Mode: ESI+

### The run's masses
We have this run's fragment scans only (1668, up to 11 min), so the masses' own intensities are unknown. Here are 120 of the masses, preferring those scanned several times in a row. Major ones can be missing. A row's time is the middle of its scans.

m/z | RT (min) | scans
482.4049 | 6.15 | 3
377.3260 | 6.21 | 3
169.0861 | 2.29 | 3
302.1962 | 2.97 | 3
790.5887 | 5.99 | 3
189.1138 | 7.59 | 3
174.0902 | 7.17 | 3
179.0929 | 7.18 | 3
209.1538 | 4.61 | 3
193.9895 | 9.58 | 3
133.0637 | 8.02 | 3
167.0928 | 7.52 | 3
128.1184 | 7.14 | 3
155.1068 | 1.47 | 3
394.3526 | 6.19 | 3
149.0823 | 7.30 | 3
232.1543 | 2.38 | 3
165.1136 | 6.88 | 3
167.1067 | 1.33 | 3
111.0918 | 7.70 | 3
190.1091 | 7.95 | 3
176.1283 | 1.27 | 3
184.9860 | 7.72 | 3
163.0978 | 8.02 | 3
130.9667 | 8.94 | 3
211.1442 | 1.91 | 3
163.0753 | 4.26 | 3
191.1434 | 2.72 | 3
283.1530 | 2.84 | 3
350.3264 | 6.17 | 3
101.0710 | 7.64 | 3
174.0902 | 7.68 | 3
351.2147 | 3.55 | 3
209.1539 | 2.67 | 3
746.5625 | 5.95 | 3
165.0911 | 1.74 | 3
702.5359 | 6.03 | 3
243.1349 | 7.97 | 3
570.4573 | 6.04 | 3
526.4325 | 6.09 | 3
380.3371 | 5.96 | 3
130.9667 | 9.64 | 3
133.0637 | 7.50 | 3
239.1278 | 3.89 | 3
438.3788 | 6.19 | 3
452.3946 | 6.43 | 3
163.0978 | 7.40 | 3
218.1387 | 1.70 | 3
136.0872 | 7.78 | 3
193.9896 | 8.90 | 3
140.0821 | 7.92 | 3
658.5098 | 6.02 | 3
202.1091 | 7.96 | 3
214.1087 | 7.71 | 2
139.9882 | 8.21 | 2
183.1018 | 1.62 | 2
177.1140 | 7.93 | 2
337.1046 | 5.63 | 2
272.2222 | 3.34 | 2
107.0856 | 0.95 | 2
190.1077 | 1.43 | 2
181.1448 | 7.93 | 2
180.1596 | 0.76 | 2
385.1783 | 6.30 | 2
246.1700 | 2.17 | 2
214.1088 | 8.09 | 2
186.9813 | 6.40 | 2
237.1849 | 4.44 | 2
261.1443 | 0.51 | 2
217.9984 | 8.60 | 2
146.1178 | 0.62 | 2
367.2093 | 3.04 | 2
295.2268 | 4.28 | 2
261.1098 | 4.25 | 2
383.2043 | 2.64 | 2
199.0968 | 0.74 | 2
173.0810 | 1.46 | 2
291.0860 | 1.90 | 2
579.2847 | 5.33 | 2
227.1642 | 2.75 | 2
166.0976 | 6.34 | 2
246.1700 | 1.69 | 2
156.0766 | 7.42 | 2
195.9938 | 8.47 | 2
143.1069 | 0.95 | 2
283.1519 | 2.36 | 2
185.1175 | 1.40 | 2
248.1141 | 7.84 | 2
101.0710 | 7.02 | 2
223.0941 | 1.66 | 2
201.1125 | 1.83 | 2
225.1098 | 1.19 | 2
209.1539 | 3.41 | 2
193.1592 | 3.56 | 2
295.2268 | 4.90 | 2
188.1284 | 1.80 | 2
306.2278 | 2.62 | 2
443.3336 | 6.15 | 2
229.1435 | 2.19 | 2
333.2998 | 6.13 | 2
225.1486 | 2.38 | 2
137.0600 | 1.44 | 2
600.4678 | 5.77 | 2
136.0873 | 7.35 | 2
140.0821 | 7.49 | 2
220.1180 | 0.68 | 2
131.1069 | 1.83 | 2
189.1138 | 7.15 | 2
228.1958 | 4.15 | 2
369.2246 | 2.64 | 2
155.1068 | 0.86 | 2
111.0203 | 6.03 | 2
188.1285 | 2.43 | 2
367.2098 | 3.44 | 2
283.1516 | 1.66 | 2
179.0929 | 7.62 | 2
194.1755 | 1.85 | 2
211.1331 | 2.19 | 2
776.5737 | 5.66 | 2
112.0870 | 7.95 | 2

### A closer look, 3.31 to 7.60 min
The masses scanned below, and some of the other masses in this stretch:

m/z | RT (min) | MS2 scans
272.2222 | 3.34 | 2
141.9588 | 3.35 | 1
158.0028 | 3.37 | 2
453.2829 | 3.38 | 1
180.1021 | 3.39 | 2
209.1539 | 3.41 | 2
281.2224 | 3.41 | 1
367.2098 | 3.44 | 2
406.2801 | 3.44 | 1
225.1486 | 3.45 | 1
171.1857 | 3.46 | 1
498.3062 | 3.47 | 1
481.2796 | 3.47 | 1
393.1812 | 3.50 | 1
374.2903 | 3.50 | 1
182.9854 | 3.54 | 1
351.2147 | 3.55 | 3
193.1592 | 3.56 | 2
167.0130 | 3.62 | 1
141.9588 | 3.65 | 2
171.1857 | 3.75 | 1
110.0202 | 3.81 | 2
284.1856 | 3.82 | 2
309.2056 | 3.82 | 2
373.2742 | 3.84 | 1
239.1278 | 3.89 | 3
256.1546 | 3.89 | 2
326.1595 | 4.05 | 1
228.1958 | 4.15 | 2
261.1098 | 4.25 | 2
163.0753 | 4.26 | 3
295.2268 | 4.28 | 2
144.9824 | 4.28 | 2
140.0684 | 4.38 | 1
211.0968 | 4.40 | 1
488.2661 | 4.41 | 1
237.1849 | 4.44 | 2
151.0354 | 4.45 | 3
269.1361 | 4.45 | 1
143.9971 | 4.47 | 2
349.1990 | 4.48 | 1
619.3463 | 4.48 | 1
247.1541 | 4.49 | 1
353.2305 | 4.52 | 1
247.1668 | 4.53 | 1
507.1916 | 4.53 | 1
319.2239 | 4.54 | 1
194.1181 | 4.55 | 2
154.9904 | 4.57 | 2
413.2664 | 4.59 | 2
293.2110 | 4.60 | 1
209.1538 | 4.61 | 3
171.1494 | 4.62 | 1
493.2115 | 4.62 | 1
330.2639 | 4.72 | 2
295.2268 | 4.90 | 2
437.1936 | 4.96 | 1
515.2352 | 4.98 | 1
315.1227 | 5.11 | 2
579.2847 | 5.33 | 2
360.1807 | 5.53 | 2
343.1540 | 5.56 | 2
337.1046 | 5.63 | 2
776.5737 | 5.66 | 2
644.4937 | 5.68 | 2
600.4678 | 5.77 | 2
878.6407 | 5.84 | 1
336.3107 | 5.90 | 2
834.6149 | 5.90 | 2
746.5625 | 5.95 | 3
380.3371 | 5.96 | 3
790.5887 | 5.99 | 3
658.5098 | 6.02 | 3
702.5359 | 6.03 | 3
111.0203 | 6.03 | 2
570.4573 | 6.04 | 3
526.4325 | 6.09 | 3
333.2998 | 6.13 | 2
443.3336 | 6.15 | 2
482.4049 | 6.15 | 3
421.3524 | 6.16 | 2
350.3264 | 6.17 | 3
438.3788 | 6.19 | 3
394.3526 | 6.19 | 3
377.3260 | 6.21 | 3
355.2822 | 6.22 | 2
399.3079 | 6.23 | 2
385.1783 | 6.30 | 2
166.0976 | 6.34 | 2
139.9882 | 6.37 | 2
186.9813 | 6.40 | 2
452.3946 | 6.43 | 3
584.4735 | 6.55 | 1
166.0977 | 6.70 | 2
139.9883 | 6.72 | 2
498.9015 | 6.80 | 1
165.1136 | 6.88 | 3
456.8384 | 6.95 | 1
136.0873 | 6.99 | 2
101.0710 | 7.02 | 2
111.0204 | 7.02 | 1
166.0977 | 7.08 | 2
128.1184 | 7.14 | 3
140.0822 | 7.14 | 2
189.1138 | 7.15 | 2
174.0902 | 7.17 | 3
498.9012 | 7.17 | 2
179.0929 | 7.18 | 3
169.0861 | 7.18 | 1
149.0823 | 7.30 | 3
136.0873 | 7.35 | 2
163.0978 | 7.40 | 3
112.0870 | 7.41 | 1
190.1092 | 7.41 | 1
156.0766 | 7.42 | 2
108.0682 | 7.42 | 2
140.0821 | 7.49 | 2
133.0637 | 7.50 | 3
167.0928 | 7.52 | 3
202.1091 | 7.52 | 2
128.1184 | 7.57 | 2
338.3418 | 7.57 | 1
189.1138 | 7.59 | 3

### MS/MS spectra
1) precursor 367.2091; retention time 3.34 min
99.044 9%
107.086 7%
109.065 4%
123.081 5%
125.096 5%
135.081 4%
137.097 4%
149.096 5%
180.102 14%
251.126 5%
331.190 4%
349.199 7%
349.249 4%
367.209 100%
Best ion formula, uncertain: C18H32NaO6+. This scan alone may not settle the call.
Peaks: m/z 367.209 C18H32NaO6+ precursor; m/z 349.199 C18H30NaO5+ loss of H2O; m/z 251.126 C12H20NaO4+; m/z 149.096 C10H13O+; m/z 137.097 C9H13O+; m/z 135.081 C9H11O+; m/z 125.096 C8H13O+; m/z 123.081 C8H11O+; m/z 109.065 C7H9O+; m/z 107.086 C8H11+; m/z 99.044 C5H7O2+

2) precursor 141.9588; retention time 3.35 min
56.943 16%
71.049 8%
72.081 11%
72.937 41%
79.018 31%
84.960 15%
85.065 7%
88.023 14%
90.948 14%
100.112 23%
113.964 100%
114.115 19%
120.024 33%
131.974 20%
Likely iron adduct ion: FeC3H4NO2+.

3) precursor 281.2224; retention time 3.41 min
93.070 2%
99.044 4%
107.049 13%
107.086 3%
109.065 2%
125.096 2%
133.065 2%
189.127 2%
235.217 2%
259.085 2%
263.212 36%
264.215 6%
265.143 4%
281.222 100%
Ion formula C16H29N2O2+; adduct and structure open.
Peaks: m/z 281.222 C16H29N2O2+ precursor; m/z 263.212 C16H27N2O+ loss of H2O; m/z 235.217 C15H27N2+ loss of CH2O2; m/z 189.127 C13H17O+; m/z 133.065 C9H9O+; m/z 125.096 C8H13O+; m/z 109.065 C7H9O+; m/z 107.086 C8H11+; m/z 107.049 C7H7O+; m/z 99.044 C5H7O2+; m/z 93.070 C7H9+

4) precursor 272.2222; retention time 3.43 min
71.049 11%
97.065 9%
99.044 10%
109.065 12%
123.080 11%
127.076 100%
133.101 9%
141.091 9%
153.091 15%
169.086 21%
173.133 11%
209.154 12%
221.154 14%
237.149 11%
Ion C15H30NO3+, likely [M+NH4]+ of C15H26O3; structure open.
Peaks: m/z 209.154 C13H21O2+; m/z 173.133 C13H17+; m/z 141.091 C8H13O2+; m/z 133.101 C10H13+; m/z 127.076 C7H11O2+; m/z 123.080 C8H11O+; m/z 109.065 C7H9O+; m/z 99.044 C5H7O2+; m/z 97.065 C6H9O+; m/z 71.049 C4H7O+

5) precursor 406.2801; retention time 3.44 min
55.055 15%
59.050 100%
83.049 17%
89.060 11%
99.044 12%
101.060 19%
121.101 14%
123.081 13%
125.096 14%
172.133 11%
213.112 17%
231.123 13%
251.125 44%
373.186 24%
Best ion formula, uncertain: C20H40NO7+.
Peaks: m/z 231.123 C11H19O5+; m/z 213.112 C11H17O4+; m/z 172.133 C9H18NO2+; m/z 125.096 C8H13O+; m/z 123.081 C8H11O+; m/z 121.101 C9H13+; m/z 101.060 C5H9O2+; m/z 99.044 C5H7O2+; m/z 89.060 C4H9O2+; m/z 83.049 C5H7O+; m/z 59.050 C3H7O+; m/z 55.055 C4H7+

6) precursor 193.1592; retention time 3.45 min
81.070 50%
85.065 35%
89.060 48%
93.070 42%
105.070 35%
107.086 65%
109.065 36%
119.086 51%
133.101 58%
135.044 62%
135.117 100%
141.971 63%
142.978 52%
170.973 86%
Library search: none. No confident formula. By mass alone: 135.117 C10H15+, 133.101 C10H13+, 119.086 C9H11+, 109.065 C7H9O+, 107.086 C8H11+, 105.070 C8H9+, 93.070 C7H9+, 85.065 C5H9O+, 81.070 C6H9+.

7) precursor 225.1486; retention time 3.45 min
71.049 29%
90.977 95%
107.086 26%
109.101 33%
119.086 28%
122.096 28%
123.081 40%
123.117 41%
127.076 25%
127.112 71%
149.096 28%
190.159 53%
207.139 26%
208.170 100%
Ion C13H21O3+, likely [M+H]+ of C13H20O3; structure open.
Peaks: m/z 207.139 C13H19O2+ loss of H2O; m/z 149.096 C10H13O+ loss of C3H8O2; m/z 127.112 C8H15O+ loss of C5H6O2; m/z 127.076 C7H11O2+ loss of C6H10O; m/z 123.117 C9H15+; m/z 123.081 C8H11O+; m/z 119.086 C9H11+; m/z 109.101 C8H13+; m/z 107.086 C8H11+; m/z 71.049 C4H7O+

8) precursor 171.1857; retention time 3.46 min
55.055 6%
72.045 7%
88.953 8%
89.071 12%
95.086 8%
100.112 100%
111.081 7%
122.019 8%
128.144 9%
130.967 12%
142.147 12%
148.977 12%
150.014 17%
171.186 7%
Ion C10H23N2+, likely [M+H]+ of C10H22N2; structure open.
Peaks: m/z 171.186 C10H23N2+ precursor; m/z 128.144 C8H18N+ loss of C2H5N; m/z 100.112 C6H14N+ loss of C4H9N; m/z 55.055 C4H7+

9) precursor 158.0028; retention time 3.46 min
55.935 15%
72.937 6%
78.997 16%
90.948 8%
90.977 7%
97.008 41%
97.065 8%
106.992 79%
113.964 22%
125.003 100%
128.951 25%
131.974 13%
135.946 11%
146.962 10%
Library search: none. No confident formula.

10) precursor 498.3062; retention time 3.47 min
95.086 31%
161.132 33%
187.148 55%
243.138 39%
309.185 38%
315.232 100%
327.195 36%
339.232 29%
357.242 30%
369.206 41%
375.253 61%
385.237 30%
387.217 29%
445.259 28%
Ion C26H44NO8+, likely [M+NH4]+ of C26H40O8; structure open.
Peaks: m/z 445.259 C26H37O6+ loss of 2 H2O + NH3; m/z 387.217 C23H31O5+; m/z 385.237 C24H33O4+; m/z 375.253 C23H35O4+; m/z 369.206 C23H29O4+; m/z 357.242 C23H33O3+; m/z 339.232 C23H31O2+; m/z 315.232 C21H31O2+; m/z 243.138 C16H19O2+; m/z 187.148 C14H19+; m/z 161.132 C12H17+; m/z 95.086 C7H11+

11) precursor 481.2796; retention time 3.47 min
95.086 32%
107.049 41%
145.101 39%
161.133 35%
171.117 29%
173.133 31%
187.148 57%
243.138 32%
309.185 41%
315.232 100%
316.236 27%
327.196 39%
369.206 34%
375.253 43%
Elutes with scan 10, and the two masses fit one molecule, C26H40O8, as [M+NH4]+ there and [M+H]+ here. So this ion is probably C26H41O8+.
Peaks: m/z 375.253 C23H35O4+; m/z 369.206 C23H29O4+; m/z 315.232 C21H31O2+; m/z 243.138 C16H19O2+; m/z 187.148 C14H19+; m/z 173.133 C13H17+; m/z 171.117 C13H15+; m/z 161.133 C12H17+; m/z 145.101 C11H13+; m/z 107.049 C7H7O+; m/z 95.086 C7H11+

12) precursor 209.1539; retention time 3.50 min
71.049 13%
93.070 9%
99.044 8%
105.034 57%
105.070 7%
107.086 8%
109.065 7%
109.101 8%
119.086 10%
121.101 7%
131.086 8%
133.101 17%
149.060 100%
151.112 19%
Ion C13H21O2+, likely [M+H]+ of C13H20O2; structure open.
Candidates for C13H20O2 [M+H]+, with the chance of each: CC(=O)C=CC12OC1(C)CCCC2(C)C (0.13); CC1=CC(=O)CC(C)(C)C1C=CC(C)O (0.06); not listed (0.81)
Peaks: m/z 151.112 C10H15O+ loss of C3H6O; m/z 133.101 C10H13+ loss of C3H8O2; m/z 131.086 C10H11+; m/z 121.101 C9H13+ loss of C4H8O2; m/z 119.086 C9H11+ loss of C4H10O2; m/z 109.101 C8H13+; m/z 109.065 C7H9O+; m/z 107.086 C8H11+; m/z 105.070 C8H9+; m/z 105.034 C7H5O+; m/z 99.044 C5H7O2+; m/z 93.070 C7H9+; m/z 71.049 C4H7O+

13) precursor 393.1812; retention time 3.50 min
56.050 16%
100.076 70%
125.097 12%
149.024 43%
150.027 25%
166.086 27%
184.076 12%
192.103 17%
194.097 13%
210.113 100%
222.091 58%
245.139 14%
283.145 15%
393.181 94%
[M+H]+ of C23H24N2O4; best candidate, uncertain: Oc1ccccc1OCCNCC(O)COc1cccc2[nH]c3ccccc3c12. Class: Indoles and derivatives.
Candidates for C23H24N2O4 [M+H]+, with the chance of each: Oc1ccccc1OCCNCC(O)COc1cccc2[nH]c3ccccc3c12 (0.66); not listed (0.34)
Peaks: m/z 393.181 C23H25N2O4+ precursor; m/z 283.145 C17H19N2O2+; m/z 222.091 C15H12NO+; m/z 210.113 C11H16NO3+; m/z 194.097 C14H12N+; m/z 192.103 C11H14NO2+; m/z 184.076 C12H10NO+; m/z 166.086 C9H12NO2+; m/z 149.024 C8H5O3+; m/z 125.097 C8H13O+; m/z 100.076 C5H10NO+; m/z 56.050 C3H6N+

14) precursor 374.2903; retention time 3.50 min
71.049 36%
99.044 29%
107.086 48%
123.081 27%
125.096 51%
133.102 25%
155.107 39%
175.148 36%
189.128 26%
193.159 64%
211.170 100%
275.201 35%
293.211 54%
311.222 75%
Ion C20H40NO5+, likely [M+NH4]+ of C20H36O5; structure open. This scan alone may not settle the call.
Peaks: m/z 311.222 C18H31O4+; m/z 293.211 C18H29O3+; m/z 275.201 C18H27O2+; m/z 211.170 C13H23O2+; m/z 193.159 C13H21O+; m/z 189.128 C13H17O+; m/z 175.148 C13H19+; m/z 155.107 C9H15O2+; m/z 133.102 C10H13+; m/z 125.096 C8H13O+; m/z 123.081 C8H11O+; m/z 107.086 C8H11+; m/z 99.044 C5H7O2+; m/z 71.049 C4H7O+

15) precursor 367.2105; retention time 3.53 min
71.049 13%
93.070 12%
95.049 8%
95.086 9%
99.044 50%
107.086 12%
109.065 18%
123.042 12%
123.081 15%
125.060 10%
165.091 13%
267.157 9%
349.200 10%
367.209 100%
Best ion formula, uncertain: C18H32NaO6+.
Peaks: m/z 367.209 C18H32NaO6+ precursor; m/z 349.200 C18H30NaO5+ loss of H2O; m/z 267.157 C13H24NaO4+; m/z 165.091 C10H13O2+; m/z 125.060 C7H9O2+; m/z 123.081 C8H11O+; m/z 123.042 C5H8NaO2+; m/z 109.065 C7H9O+; m/z 107.086 C8H11+; m/z 99.044 C5H7O2+; m/z 95.086 C7H11+; m/z 95.049 C6H7O+; m/z 93.070 C7H9+; m/z 71.049 C4H7O+

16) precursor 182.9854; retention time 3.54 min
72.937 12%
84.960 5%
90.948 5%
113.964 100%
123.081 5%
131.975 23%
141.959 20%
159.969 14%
Likely inorganic or metal-containing ion.

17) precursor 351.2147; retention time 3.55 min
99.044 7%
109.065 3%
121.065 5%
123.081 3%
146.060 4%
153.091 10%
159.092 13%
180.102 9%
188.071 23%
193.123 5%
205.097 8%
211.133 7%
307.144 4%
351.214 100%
Best ion formula, uncertain: C18H32NaO5+. This scan alone may not settle the call.

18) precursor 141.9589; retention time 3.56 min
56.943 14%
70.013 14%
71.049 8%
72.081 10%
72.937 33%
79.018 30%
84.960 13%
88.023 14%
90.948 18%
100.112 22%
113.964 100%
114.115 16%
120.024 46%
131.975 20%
Likely iron adduct ion: FeC3H4NO2+.

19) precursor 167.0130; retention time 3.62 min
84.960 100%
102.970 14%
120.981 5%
Likely inorganic or metal-containing ion.

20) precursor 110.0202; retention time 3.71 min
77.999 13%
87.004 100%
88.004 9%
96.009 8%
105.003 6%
Likely inorganic or metal-containing ion. This scan alone may not settle the call.

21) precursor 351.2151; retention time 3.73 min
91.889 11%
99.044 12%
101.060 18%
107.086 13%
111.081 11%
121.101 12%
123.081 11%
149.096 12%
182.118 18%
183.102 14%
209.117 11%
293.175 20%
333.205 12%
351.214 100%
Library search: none. No confident formula. Precursor loses H2O to 333.205. By mass alone: 149.096 C10H13O+, 123.081 C8H11O+, 121.101 C9H13+, 111.081 C7H11O+, 107.086 C8H11+, 101.060 C5H9O2+, 99.044 C5H7O2+.

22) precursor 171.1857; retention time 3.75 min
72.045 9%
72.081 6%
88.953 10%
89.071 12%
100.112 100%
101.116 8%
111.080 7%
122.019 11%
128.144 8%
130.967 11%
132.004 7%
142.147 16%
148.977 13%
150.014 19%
Ion C10H23N2+, likely [M+H]+ of C10H22N2; structure open. This scan alone may not settle the call.
Candidates for C10H22N2 [M+H]+, with the chance of each: N,N,N',N'-tetraethylethene-1,2-diamine, CCN(C=CN(CC)CC)CC (0.16); not listed (0.84)
Peaks: m/z 128.144 C8H18N+ loss of C2H5N; m/z 100.112 C6H14N+ loss of C4H9N; m/z 72.081 C4H10N+ loss of C6H13N

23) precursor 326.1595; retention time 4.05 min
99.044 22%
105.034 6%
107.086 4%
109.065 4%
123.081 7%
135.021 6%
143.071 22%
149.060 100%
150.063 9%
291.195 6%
Ion C16H24NO6+, likely [M+NH4]+ of C16H20O6; structure open. Class: Benzene and substituted derivatives.
Candidates for C16H20O6 [M+NH4]+, with the chance of each: CC(=O)CCC(=O)OCCOCCOC(=O)c1ccccc1 (in silico) (0.20); not listed (0.80)
Peaks: m/z 149.060 C9H9O2+; m/z 143.071 C7H11O3+; m/z 123.081 C8H11O+; m/z 109.065 C7H9O+; m/z 107.086 C8H11+; m/z 105.034 C7H5O+; m/z 99.044 C5H7O2+

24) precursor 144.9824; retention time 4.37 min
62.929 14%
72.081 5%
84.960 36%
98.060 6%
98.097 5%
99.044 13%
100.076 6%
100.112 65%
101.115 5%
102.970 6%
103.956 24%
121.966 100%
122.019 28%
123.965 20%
Likely inorganic or metal-containing ion. This scan alone may not settle the call.

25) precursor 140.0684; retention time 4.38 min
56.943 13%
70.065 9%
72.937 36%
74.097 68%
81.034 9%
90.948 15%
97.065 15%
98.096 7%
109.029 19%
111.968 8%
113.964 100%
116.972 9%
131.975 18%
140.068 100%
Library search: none. No confident formula. By mass alone: 70.065 C4H8N+.

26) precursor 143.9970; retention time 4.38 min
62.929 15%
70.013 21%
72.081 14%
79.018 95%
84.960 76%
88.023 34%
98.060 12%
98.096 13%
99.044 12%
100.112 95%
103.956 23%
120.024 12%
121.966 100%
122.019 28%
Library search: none. No confident formula. By mass alone: 79.018 C5H3O+.

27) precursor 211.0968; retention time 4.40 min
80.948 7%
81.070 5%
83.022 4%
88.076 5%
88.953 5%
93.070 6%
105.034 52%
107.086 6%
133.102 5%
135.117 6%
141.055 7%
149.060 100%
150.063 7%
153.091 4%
Ion C11H15O4+, likely [M+H]+ of C11H14O4; structure open. Class: Benzene and substituted derivatives.
Candidates for C11H14O4 [M+H]+, with the chance of each: 2-(2-Hydroxyethoxy)ethyl benzoate, O=C(OCCOCCO)c1ccccc1 (0.38); 2-(methoxymethoxy)ethyl benzoate, COCOCCOC(=O)c1ccccc1 (0.05); not listed (0.57)
Peaks: m/z 153.091 C9H13O2+ loss of C2H2O2; m/z 149.060 C9H9O2+ loss of C2H6O2; m/z 141.055 C7H9O3+ loss of C4H6O; m/z 133.102 C10H13+ loss of CH2O4; m/z 107.086 C8H11+; m/z 105.034 C7H5O+; m/z 93.070 C7H9+; m/z 81.070 C6H9+

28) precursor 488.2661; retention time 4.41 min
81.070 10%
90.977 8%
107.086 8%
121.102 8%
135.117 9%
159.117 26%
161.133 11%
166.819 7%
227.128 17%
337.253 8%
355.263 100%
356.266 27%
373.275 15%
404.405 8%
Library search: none. No confident formula. By mass alone: 161.133 C12H17+, 159.117 C12H15+, 135.117 C10H15+, 121.102 C9H13+, 107.086 C8H11+, 81.070 C6H9+.

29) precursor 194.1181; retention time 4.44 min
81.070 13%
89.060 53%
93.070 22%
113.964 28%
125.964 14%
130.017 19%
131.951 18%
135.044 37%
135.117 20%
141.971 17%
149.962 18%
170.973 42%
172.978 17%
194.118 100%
Ion formula C11H16NO2+; adduct and structure open. This scan alone may not settle the call.

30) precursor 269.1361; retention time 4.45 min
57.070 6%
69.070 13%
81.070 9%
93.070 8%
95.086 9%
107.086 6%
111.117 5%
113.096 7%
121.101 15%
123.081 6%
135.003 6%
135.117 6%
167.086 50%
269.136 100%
Ion formula C12H22NaO5+; adduct and structure open. Another ion of the same compound would help confirm this.
Peaks: m/z 269.136 C12H22NaO5+ precursor; m/z 135.117 C10H15+; m/z 123.081 C8H11O+; m/z 121.101 C9H13+; m/z 113.096 C7H13O+; m/z 111.117 C8H15+; m/z 107.086 C8H11+; m/z 95.086 C7H11+; m/z 93.070 C7H9+; m/z 81.070 C6H9+; m/z 69.070 C5H9+; m/z 57.070 C4H9+

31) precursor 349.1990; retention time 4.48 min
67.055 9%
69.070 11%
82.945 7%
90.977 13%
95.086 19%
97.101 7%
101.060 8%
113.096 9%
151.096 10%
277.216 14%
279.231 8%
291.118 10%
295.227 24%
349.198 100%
Ion C18H30NaO5+, likely [M+Na]+ of C18H30O5; structure open. This scan alone may not settle the call.
Peaks: m/z 349.198 C18H30NaO5+ precursor; m/z 151.096 C6H15O4+; m/z 113.096 C7H13O+; m/z 101.060 C5H9O2+; m/z 97.101 C7H13+; m/z 95.086 C7H11+; m/z 69.070 C5H9+; m/z 67.055 C5H7+

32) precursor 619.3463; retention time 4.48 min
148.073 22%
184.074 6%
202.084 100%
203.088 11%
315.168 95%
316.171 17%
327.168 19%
[M+Na]+ of C33H48N4O6, probably Stercobilinogen, CCC1C(=O)NC(Cc2[nH]c(Cc3[nH]c(CC4NC(=O)C(C)C4CC)c(C)c3CCC(=O)O)c(CCC(=O)O)c2C)C1C.
Candidates for C33H48N4O6 [M+Na]+, with the chance of each: Stercobilinogen, CCC1C(=O)NC(Cc2[nH]c(Cc3[nH]c(CC4NC(=O)C(C)C4CC)c(C)c3CCC(=O)O)c(CCC(=O)O)c2C)C1C (0.77); not listed (0.23)
Peaks: m/z 327.168 C17H24N2NaO3+; m/z 315.168 C16H24N2NaO3+; m/z 202.084 C10H13NNaO2+; m/z 148.073 C7H11NNaO+

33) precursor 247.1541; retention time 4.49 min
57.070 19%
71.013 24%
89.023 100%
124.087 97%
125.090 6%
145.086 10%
[M+H]+ of C12H22O5; best candidate, uncertain: dibutyl (s)-malate, CCCCOC(=O)CC(O)C(=O)OCCCC. Class: Hydroxy acids and derivatives.
Candidates for C12H22O5 [M+H]+, with the chance of each: dibutyl (s)-malate, CCCCOC(=O)CC(O)C(=O)OCCCC (0.67); not listed (0.33)
Peaks: m/z 145.086 C7H13O3+; m/z 89.023 C3H5O3+; m/z 71.013 C3H3O2+; m/z 57.070 C4H9+

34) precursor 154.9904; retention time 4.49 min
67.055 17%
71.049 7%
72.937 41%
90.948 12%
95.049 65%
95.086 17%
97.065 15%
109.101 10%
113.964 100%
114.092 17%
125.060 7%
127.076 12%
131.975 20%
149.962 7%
Likely iron adduct ion: FeC4H7N2O+.

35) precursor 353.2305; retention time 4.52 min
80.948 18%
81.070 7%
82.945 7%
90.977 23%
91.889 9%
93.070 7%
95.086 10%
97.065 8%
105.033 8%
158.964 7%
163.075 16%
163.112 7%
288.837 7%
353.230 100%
Best ion formula, uncertain: C18H34NaO5+. This scan alone may not settle the call.
Peaks: m/z 353.230 C18H34NaO5+ precursor; m/z 163.112 C11H15O+; m/z 163.075 C10H11O2+; m/z 105.033 C7H5O+; m/z 97.065 C6H9O+; m/z 95.086 C7H11+; m/z 93.070 C7H9+; m/z 81.070 C6H9+

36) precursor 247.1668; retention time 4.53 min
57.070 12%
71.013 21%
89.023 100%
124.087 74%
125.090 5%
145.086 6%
Ion formula C14H24NaO2+; adduct and structure open. Another ion of the same compound would help confirm this.

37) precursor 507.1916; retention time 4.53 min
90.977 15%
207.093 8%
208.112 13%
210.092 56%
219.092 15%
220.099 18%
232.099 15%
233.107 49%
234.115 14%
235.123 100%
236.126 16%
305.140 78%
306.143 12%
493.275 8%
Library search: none. No confident formula.

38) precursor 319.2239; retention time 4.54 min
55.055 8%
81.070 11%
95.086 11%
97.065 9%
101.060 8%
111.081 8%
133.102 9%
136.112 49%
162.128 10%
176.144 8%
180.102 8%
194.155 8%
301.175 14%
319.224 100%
Ion formula C18H32NaO3+; adduct and structure open. Another ion of the same compound would help confirm this.

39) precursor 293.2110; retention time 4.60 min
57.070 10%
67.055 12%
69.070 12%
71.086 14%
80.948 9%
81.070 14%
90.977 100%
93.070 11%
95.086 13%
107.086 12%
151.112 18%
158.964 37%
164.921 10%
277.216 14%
Ion formula C18H29O3+; adduct and structure open. This scan alone may not settle the call. Some main peaks are unassigned, so the spectrum may be mixed.

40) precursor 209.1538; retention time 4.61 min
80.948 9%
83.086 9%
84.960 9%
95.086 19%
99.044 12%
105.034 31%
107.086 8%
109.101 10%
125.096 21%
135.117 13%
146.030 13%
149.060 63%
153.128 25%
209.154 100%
Best ion formula, uncertain: C13H21O2+.
Peaks: m/z 209.154 C13H21O2+ precursor; m/z 153.128 C10H17O+ loss of C3H4O; m/z 135.117 C10H15+ loss of C3H6O2; m/z 125.096 C8H13O+ loss of C5H8O; m/z 109.101 C8H13+; m/z 107.086 C8H11+; m/z 105.034 C7H5O+; m/z 99.044 C5H7O2+; m/z 95.086 C7H11+; m/z 83.086 C6H11+

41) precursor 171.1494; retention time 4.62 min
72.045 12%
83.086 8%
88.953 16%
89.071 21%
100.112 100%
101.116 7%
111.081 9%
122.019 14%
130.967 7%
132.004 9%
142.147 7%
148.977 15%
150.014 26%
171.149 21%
Ion C9H19N2O+, likely [M+H]+ of C9H18N2O; structure open.
Peaks: m/z 171.149 C9H19N2O+ precursor; m/z 111.081 C7H11O+ loss of C2H8N2; m/z 100.112 C6H14N+ loss of C3H5NO; m/z 89.071 C3H9N2O+ loss of C6H10; m/z 83.086 C6H11+ loss of C3H8N2O; m/z 72.045 C3H6NO+ loss of C6H13N

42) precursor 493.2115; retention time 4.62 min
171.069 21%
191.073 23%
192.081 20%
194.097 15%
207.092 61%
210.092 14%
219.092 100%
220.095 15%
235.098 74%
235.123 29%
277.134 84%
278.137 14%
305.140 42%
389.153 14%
Ion C26H30ClN6O2+, likely [M+H]+ of C26H29ClN6O2; structure open.
Peaks: m/z 389.153 C23H22ClN4+; m/z 305.140 C18H17N4O+; m/z 277.134 C18H17N2O+; m/z 235.123 C16H15N2+; m/z 235.098 C14H11N4+; m/z 219.092 C15H11N2+; m/z 210.092 C14H12NO+; m/z 207.092 C14H11N2+; m/z 194.097 C14H12N+; m/z 192.081 C14H10N+; m/z 191.073 C14H9N+•; m/z 171.069 C8H12ClN2+

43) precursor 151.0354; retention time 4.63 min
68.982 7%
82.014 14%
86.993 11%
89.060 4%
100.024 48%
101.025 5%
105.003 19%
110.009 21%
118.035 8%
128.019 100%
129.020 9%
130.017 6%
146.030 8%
Likely magnesium adduct ion: MgC5H7N2O2+.

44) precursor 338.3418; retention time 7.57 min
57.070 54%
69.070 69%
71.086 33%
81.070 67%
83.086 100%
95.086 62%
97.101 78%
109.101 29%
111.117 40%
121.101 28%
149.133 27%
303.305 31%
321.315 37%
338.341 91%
FA 22:1 amide, C22H43NO, [M+H]+ (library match). (fatty acid amide).
Peaks: m/z 338.341 C22H44NO+ precursor; m/z 321.315 C22H41O+ loss of NH3; m/z 303.305 C22H39+ loss of H2O + NH3; m/z 149.133 C11H17+; m/z 121.101 C9H13+; m/z 111.117 C8H15+; m/z 109.101 C8H13+; m/z 97.101 C7H13+; m/z 95.086 C7H11+; m/z 83.086 C6H11+; m/z 81.070 C6H9+; m/z 71.086 C5H11+; m/z 69.070 C5H9+; m/z 57.070 C4H9+

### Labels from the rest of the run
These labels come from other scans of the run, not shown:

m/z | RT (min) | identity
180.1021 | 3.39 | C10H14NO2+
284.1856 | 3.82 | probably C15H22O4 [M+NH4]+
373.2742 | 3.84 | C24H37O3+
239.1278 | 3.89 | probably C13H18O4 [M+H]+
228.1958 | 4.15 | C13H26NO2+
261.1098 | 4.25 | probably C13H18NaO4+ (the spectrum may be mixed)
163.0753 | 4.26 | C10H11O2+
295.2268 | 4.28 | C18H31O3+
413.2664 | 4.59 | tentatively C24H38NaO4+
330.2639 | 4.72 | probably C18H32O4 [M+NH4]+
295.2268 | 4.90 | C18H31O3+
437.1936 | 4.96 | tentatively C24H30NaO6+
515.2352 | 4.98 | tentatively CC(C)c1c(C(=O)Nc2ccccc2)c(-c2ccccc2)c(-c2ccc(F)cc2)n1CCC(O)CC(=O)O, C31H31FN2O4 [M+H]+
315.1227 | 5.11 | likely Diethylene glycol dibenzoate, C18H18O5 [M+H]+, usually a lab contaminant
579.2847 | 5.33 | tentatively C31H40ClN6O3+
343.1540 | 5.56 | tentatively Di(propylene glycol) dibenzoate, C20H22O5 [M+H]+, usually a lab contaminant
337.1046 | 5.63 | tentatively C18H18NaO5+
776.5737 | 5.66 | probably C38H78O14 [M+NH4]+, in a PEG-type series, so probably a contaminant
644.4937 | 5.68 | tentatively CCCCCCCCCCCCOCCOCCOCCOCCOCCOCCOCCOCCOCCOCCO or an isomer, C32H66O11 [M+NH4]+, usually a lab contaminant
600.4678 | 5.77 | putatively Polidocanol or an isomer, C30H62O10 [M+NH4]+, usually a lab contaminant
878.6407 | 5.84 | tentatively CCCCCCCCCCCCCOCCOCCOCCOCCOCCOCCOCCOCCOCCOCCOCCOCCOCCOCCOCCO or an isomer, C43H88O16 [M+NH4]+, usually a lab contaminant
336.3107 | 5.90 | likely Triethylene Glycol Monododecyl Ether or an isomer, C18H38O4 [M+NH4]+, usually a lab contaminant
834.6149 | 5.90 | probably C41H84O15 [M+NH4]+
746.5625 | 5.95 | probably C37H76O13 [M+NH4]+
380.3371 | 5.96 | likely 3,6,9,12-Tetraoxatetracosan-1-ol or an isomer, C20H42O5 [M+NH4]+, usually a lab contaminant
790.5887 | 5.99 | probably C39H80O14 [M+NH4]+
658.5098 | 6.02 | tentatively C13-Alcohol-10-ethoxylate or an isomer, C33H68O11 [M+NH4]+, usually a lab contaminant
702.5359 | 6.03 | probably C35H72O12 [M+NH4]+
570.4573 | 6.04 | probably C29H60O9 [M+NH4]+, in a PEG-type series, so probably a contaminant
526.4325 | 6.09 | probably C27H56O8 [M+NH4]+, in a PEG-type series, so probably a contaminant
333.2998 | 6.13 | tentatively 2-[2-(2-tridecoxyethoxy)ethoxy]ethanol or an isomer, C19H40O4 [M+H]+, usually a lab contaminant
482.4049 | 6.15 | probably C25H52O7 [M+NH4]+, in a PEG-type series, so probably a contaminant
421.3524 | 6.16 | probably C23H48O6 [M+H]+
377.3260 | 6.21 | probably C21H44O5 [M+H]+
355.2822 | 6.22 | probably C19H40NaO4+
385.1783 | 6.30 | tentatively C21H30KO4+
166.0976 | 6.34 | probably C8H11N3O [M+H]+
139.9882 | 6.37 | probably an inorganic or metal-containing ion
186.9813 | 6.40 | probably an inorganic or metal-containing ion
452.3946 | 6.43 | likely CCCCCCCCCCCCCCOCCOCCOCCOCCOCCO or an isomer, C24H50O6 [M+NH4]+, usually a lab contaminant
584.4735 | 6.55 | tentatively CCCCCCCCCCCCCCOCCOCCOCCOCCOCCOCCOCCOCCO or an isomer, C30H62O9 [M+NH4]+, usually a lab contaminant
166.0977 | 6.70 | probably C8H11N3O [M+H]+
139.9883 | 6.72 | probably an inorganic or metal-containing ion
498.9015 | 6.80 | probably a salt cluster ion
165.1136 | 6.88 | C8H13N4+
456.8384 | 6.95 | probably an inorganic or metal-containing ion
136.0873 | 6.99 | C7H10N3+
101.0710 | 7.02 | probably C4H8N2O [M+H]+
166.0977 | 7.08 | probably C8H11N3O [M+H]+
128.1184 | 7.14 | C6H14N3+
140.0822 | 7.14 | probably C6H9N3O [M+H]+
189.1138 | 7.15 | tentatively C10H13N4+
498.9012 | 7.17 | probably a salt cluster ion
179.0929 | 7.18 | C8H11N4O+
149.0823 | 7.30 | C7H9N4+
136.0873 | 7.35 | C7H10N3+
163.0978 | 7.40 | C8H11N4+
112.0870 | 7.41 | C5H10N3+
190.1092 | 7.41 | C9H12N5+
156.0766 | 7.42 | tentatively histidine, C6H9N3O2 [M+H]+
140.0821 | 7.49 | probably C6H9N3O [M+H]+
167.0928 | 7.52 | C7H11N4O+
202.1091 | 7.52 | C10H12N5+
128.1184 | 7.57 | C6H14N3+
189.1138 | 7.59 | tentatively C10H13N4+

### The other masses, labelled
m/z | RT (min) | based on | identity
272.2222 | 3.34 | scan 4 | probably C15H26O3 [M+NH4]+
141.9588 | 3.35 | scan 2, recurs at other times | probably an iron adduct ion (perhaps background, or a peak's tail)
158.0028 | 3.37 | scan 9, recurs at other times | unknown (perhaps background, or a peak's tail)
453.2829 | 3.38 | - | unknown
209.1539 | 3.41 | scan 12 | probably C13H20O2 [M+H]+
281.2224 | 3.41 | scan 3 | C16H29N2O2+
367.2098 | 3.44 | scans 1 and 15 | tentatively C18H32NaO6+
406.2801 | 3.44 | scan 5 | tentatively C20H40NO7+
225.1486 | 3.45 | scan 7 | probably C13H20O3 [M+H]+
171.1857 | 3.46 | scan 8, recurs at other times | probably C10H22N2 [M+H]+ (perhaps background, or a peak's tail)
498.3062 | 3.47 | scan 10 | probably C26H40O8 [M+NH4]+
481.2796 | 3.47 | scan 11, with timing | probably [M+H]+ of the molecule that gives 498.3062 (C26H40O8)
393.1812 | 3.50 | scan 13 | tentatively Oc1ccccc1OCCNCC(O)COc1cccc2[nH]c3ccccc3c12, C23H24N2O4 [M+H]+
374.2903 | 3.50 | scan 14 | probably C20H36O5 [M+NH4]+
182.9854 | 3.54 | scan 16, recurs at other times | probably an inorganic or metal-containing ion (perhaps background, or a peak's tail)
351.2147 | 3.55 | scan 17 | tentatively C18H32NaO5+
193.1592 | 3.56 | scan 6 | unknown
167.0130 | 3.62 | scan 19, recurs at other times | probably an inorganic or metal-containing ion (perhaps background, or a peak's tail)
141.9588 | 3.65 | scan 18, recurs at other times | probably an iron adduct ion (perhaps background, or a peak's tail)
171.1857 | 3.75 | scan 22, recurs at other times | probably C10H22N2 [M+H]+ (perhaps background, or a peak's tail)
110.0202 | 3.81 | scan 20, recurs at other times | probably an inorganic or metal-containing ion (perhaps background, or a peak's tail)
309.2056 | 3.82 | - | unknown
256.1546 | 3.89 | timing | probably [M+NH4]+ of the molecule that gives 239.1278 (C13H18O4)
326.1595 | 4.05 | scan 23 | probably C16H20O6 [M+NH4]+
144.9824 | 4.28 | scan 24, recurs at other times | probably an inorganic or metal-containing ion (perhaps background, or a peak's tail)
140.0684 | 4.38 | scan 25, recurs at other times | unknown (perhaps background, or a peak's tail)
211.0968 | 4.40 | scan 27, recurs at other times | probably C11H14O4 [M+H]+ (perhaps background, or a peak's tail)
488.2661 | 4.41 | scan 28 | unknown
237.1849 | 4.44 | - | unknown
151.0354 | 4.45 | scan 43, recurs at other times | probably a magnesium adduct ion (perhaps background, or a peak's tail)
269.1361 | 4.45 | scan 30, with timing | probably [M+Na]+ of the molecule that gives 247.1541 (tentatively dibutyl (s)-malate), usually a lab contaminant
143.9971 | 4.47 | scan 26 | unknown
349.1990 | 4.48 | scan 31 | probably C18H30O5 [M+Na]+
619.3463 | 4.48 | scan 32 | likely Stercobilinogen, C33H48N4O6 [M+Na]+
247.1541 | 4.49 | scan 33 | tentatively dibutyl (s)-malate, C12H22O5 [M+H]+, usually a lab contaminant
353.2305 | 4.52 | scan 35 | tentatively C18H34NaO5+
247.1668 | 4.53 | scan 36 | probably C14H24NaO2+
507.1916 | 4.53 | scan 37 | unknown
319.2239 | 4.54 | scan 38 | probably C18H32NaO3+
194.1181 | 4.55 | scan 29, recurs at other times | probably C11H16NO2+ (perhaps background, or a peak's tail)
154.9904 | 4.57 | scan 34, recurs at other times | probably an iron adduct ion (perhaps background, or a peak's tail)
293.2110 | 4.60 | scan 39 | probably C18H29O3+ (the spectrum may be mixed)
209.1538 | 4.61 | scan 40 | tentatively C13H21O2+
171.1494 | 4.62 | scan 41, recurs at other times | probably C9H18N2O [M+H]+ (perhaps background, or a peak's tail)
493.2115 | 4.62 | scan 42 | probably C26H29ClN6O2 [M+H]+
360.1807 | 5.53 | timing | probably [M+NH4]+ of the molecule that gives 343.1540 (tentatively Di(propylene glycol) dibenzoate), usually a lab contaminant
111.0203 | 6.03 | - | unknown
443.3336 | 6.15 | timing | probably [M+Na]+ of the molecule that gives 421.3524 (C23H48O6)
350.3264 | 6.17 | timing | probably [M+NH4]+ of the molecule that gives 333.2998 (tentatively 2-[2-(2-tridecoxyethoxy)ethoxy]ethanol or an isomer), usually a lab contaminant
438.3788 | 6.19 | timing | probably [M+NH4]+ of the molecule that gives 421.3524 (C23H48O6)
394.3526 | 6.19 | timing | probably [M+NH4]+ of the molecule that gives 377.3260 (C21H44O5)
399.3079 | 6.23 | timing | probably [M+Na]+ of the molecule that gives 377.3260 (C21H44O5)
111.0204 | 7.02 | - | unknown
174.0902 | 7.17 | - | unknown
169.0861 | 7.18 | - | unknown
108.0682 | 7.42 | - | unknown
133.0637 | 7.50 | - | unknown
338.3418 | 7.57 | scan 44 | putatively FA 22:1 amide, C22H43NO [M+H]+, usually a lab contaminant

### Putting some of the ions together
- At 3.47 min, 2 masses probably come from one molecule, C26H40O8: 498.3062 [M+NH4]+ and 481.2796 [M+H]+.
- At 3.89 min, 2 masses probably come from one molecule, C13H18O4: 239.1278 [M+H]+ and 256.1546 [M+NH4]+.
- At 4.49 min, 2 masses probably come from one molecule, tentatively dibutyl (s)-malate (C12H22O5), usually a lab contaminant: 247.1541 [M+H]+ and 269.1361 [M+Na]+.
- At 5.56 min, 2 masses probably come from one molecule, tentatively Di(propylene glycol) dibenzoate (C20H22O5), usually a lab contaminant: 343.1540 [M+H]+ and 360.1807 [M+NH4]+.
- At 6.13 min, 2 masses probably come from one molecule, tentatively 2-[2-(2-tridecoxyethoxy)ethoxy]ethanol or an isomer (C19H40O4), usually a lab contaminant: 333.2998 [M+H]+ and 350.3264 [M+NH4]+.
- At 6.16 min, 3 masses probably come from one molecule, C23H48O6: 421.3524 [M+H]+, 443.3336 [M+Na]+ and 438.3788 [M+NH4]+.
- At 6.21 min, 3 masses probably come from one molecule, C21H44O5: 377.3260 [M+H]+, 399.3079 [M+Na]+ and 394.3526 [M+NH4]+.